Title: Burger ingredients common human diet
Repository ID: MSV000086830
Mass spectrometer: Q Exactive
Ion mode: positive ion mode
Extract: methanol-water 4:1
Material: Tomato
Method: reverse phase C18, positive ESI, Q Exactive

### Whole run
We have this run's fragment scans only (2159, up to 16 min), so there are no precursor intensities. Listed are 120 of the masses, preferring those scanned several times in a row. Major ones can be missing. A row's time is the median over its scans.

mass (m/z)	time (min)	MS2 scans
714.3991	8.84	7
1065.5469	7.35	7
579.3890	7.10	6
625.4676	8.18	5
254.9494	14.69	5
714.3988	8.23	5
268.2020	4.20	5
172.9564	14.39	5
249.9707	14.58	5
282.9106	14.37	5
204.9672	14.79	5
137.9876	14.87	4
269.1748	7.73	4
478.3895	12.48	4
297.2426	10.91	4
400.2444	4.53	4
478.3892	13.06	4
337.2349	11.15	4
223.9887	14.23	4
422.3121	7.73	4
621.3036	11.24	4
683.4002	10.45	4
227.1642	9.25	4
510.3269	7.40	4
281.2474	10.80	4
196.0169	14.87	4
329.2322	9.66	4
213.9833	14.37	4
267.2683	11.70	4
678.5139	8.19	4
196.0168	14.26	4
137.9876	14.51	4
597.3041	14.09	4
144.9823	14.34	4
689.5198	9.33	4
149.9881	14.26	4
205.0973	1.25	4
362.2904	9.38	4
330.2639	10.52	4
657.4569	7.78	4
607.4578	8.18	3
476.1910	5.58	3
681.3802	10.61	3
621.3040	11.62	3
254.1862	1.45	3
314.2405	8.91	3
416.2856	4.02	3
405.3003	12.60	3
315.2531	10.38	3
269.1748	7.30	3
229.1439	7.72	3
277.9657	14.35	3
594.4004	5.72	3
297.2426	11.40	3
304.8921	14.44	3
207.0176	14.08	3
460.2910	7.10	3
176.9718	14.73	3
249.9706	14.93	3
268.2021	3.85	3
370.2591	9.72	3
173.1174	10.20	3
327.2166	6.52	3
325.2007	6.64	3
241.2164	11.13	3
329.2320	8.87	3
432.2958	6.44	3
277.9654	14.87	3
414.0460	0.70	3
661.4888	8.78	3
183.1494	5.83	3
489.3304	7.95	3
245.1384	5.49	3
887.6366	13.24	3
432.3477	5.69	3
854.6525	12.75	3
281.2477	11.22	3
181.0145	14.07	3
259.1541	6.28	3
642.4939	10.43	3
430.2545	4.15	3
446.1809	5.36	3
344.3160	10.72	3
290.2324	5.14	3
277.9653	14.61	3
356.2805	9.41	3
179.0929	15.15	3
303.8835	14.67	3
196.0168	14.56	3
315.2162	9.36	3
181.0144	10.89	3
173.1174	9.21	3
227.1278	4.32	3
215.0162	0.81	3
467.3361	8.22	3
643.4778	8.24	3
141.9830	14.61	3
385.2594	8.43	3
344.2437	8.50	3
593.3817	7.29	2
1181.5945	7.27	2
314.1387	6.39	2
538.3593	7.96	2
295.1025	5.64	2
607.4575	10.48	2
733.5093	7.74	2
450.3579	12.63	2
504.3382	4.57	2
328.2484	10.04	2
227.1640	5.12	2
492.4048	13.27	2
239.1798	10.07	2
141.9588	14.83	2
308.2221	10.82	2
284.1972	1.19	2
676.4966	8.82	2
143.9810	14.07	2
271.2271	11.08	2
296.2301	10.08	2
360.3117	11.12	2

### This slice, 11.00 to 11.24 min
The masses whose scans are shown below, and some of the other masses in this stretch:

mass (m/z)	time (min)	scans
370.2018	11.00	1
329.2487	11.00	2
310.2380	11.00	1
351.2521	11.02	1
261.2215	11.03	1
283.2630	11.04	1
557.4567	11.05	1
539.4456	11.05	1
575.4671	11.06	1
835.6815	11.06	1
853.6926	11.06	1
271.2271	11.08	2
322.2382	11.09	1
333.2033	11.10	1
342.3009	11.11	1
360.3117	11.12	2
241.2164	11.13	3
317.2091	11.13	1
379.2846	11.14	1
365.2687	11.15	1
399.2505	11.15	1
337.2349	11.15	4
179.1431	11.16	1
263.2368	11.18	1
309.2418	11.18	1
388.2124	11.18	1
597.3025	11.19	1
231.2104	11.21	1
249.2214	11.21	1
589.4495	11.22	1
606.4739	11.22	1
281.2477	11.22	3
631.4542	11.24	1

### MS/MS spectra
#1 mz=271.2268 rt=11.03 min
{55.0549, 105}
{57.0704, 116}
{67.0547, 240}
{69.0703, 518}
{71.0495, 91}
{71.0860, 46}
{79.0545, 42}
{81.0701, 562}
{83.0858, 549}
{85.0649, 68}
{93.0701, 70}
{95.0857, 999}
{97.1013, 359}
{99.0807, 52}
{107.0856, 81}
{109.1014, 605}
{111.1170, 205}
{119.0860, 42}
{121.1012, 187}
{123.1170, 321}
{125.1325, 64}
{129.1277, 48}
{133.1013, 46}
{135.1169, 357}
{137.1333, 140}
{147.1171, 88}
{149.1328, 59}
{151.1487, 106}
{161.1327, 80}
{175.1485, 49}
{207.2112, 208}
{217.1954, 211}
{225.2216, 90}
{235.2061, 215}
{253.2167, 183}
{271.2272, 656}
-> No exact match. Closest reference: FA 16:1 ([M+H]+ 255.2319), shifted by +15.9949 (+O). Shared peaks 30, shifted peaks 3. Ion C16H31O3+, neutral C16H30O3. Likely change: an extra oxygen (hydroxylated or oxidized form). Treat the relationship as a lead only.

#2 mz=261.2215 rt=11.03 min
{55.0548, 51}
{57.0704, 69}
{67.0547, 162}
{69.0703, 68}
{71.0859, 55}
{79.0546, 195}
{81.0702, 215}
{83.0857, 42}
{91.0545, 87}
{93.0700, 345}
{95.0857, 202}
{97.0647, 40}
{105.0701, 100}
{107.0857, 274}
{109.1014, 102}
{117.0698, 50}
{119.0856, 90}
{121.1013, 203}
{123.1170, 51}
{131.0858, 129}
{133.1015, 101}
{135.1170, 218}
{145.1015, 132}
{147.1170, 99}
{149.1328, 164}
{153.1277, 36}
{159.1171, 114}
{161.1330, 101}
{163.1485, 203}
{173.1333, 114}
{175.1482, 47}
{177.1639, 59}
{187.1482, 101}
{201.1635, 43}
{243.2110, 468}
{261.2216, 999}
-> Ion formula C18H29O+; adduct and structure open.

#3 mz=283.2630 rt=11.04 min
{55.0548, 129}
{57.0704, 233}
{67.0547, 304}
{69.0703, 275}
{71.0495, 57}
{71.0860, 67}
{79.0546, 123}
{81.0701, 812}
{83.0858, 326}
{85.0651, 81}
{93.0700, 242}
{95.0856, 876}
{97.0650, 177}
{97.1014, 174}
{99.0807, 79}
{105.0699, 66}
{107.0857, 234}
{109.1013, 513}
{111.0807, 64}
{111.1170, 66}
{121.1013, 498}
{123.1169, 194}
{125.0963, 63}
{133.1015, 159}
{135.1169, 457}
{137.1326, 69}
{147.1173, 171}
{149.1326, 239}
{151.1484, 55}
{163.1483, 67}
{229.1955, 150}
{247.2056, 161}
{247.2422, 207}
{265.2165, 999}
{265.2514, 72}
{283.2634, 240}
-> Precursor loses 2 H2O to 247.2422. Likely formula C18H34O2 ([M+H]+, ion C18H35O2+).

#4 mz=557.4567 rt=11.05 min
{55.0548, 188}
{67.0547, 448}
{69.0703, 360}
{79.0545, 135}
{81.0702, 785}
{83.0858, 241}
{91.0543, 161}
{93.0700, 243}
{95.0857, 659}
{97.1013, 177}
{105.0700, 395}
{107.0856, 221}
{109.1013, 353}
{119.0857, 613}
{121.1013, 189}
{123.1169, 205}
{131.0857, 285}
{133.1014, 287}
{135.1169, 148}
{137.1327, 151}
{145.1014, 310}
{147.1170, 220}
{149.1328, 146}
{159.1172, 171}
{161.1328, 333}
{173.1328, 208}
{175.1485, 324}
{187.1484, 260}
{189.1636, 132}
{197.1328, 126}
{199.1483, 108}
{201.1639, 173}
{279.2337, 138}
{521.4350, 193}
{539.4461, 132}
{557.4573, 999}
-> Ion formula C36H61O4+; adduct and structure open. Class: Fatty Acyls.

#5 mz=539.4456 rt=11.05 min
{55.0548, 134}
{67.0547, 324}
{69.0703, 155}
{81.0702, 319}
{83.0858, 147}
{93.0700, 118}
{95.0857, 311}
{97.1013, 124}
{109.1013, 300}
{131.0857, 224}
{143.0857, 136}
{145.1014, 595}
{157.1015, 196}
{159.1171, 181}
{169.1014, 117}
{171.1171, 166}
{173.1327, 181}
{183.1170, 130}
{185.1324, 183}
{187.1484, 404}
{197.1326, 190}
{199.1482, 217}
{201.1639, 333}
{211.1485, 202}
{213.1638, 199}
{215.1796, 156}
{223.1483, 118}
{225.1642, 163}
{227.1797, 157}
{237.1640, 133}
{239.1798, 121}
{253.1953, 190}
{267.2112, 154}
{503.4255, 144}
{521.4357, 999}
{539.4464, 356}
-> Ion formula probably C36H59O3+.

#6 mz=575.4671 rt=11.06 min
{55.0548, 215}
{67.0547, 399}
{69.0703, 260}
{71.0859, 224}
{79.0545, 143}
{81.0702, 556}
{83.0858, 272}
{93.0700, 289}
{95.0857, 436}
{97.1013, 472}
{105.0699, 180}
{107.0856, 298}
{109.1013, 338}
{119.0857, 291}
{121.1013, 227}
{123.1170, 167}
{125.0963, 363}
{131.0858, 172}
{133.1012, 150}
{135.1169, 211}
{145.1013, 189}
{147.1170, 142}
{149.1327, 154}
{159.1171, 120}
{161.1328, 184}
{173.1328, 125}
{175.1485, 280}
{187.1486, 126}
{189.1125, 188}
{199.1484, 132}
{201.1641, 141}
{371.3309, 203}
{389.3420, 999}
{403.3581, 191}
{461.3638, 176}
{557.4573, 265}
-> Precursor loses H2O to 557.4573. Ion formula probably C36H63O5+. The call may need more than this one scan.

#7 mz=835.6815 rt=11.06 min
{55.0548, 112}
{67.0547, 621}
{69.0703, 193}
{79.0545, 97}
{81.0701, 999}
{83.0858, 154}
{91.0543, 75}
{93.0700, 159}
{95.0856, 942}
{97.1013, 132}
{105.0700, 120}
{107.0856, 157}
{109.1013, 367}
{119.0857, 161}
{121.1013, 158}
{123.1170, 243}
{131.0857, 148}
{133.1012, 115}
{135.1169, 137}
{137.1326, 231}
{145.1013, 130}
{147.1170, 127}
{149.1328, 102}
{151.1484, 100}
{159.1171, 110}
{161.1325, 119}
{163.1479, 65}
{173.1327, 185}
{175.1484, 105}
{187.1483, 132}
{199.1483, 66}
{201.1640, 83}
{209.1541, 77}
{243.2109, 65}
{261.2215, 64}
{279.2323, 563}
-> Small ions: 123.1170 C9H15+, 109.1013 C8H13+, 95.0856 C7H11+, 81.0701 C6H9+, 67.0547 C5H7+.

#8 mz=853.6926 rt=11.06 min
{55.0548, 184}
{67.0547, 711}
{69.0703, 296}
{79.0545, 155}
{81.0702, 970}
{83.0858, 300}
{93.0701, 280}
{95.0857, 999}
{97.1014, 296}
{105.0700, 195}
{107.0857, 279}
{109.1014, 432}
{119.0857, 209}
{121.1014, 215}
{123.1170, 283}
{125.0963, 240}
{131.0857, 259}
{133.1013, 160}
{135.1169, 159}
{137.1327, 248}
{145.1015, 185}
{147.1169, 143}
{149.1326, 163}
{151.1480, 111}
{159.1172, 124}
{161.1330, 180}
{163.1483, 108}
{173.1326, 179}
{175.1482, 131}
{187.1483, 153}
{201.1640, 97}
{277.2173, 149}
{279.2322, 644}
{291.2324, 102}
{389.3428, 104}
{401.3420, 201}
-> Small ions: 109.1014 C8H13+, 95.0857 C7H11+, 83.0858 C6H11+, 81.0702 C6H9+, 67.0547 C5H7+.

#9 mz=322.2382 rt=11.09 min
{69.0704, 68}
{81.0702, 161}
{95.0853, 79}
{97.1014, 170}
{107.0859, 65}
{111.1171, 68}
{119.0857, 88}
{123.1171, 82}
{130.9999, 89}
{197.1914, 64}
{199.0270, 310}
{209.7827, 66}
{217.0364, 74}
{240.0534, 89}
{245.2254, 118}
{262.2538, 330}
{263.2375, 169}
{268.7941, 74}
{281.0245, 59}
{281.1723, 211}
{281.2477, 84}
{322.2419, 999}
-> Small ions: 123.1171 C9H15+, 119.0857 C9H11+, 97.1014 C7H13+, 95.0853 C7H11+, 81.0702 C6H9+.

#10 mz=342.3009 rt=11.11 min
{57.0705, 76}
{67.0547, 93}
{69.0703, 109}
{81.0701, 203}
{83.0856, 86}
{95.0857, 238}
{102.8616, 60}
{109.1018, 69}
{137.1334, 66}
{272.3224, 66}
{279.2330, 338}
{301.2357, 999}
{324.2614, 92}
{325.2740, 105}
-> Precursor loses NH3 to 325.2740. Ion formula probably C20H40NO3+. A better scan would help confirm this. Some main peaks are unassigned, so the spectrum may be mixed.

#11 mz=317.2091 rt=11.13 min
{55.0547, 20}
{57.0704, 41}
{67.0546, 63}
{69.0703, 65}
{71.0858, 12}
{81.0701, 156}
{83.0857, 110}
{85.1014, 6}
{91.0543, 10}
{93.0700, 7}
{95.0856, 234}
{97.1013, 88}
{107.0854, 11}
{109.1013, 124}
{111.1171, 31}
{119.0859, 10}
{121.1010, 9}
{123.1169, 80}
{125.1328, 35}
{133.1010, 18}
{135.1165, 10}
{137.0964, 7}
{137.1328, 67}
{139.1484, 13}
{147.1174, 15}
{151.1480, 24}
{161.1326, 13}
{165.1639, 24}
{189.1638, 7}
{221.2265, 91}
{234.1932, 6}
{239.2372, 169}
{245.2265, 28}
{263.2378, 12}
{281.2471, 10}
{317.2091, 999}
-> Ion formula probably C18H30NaO3+.

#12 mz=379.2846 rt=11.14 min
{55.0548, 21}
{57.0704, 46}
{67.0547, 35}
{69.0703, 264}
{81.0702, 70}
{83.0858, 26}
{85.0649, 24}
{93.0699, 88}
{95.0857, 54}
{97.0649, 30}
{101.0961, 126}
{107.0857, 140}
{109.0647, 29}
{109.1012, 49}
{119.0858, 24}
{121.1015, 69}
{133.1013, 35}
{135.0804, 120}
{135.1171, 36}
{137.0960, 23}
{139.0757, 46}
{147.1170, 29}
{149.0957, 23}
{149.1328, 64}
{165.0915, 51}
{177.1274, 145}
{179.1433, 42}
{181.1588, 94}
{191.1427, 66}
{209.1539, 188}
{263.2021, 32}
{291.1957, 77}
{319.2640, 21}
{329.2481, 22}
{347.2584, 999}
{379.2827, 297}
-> Ion formula C23H39O4+; adduct and structure open.

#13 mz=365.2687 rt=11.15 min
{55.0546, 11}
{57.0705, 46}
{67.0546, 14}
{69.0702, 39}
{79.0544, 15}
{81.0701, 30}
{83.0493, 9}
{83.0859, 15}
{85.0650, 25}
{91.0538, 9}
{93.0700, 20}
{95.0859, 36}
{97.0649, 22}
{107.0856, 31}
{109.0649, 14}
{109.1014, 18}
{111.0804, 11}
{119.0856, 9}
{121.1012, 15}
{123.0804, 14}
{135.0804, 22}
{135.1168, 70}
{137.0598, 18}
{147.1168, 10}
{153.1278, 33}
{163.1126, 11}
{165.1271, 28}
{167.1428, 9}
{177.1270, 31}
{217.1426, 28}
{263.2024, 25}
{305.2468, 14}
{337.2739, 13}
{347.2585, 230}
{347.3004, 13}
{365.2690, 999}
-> Ion formula C22H37O4+; adduct and structure open.

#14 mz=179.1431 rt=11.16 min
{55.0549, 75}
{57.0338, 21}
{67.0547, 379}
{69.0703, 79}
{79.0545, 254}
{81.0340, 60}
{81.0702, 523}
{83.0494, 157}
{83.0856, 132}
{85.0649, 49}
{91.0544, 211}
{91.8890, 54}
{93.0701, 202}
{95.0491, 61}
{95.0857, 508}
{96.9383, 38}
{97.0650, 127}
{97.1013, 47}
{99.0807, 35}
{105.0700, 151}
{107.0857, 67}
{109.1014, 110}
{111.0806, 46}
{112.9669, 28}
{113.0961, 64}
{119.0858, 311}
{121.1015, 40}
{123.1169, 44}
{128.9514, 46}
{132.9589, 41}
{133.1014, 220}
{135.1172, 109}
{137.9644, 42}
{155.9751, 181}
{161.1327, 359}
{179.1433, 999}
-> Ion formula C12H19O+; adduct and structure open.

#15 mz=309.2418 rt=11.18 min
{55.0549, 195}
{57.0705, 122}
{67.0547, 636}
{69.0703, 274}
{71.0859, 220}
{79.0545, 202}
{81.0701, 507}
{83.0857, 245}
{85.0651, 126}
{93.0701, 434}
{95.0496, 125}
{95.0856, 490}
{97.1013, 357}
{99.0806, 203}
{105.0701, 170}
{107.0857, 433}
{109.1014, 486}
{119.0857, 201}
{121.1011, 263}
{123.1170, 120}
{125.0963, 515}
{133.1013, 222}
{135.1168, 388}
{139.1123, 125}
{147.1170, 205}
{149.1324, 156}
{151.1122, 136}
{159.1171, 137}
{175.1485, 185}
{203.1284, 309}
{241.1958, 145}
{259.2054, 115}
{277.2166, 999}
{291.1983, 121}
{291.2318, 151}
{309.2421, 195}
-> Precursor loses H2O to 291.2318, CH4O to 277.2166. Tentatively the lipid FA 18:3;O methyl ester (C19H32O3, [M+H]+).

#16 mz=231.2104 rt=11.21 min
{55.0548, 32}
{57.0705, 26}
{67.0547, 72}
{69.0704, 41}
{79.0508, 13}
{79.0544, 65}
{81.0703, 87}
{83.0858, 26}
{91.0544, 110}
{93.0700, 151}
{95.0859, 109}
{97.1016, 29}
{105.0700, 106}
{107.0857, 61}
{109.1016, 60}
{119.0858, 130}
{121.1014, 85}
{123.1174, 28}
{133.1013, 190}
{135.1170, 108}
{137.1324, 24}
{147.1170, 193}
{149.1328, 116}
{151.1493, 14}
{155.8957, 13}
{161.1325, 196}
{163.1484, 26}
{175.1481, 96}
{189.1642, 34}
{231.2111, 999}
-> Ion formula C17H27+; adduct and structure open.

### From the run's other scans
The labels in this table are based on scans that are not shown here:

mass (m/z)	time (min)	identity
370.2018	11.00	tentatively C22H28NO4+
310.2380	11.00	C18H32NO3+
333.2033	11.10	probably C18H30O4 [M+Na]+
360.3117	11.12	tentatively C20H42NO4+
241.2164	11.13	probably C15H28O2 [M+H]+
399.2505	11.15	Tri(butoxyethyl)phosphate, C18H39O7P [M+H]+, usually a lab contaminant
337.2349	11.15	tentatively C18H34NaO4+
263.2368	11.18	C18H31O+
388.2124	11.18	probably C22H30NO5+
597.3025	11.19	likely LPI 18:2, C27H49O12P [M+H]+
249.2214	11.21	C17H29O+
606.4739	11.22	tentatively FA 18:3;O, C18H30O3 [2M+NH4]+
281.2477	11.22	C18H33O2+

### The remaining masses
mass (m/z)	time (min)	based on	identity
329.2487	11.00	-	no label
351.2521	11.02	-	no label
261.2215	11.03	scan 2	C18H29O+
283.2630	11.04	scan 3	probably C18H34O2 [M+H]+
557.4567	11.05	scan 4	C36H61O4+
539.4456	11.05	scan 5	tentatively C36H59O3+
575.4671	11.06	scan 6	tentatively C36H63O5+
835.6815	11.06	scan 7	no label
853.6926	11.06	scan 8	no label
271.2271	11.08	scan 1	probably C16H30O3 [M+H]+
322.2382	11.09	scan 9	no label
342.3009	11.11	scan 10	tentatively C20H40NO3+ (the spectrum may be mixed)
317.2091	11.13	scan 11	tentatively C18H30NaO3+
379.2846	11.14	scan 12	C23H39O4+
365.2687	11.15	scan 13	C22H37O4+
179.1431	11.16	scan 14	C12H19O+
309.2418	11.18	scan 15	tentatively FA 18:3;O methyl ester, C19H32O3 [M+H]+
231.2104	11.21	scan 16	C17H27+
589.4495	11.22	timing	probably [2M+H]+ of the molecule that gives 606.4739 (tentatively FA 18:3;O)
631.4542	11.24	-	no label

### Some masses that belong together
- At 11.22 min, 2 masses probably come from one molecule, tentatively FA 18:3;O (C18H30O3): 606.4739 [2M+NH4]+ and 589.4495 [2M+H]+.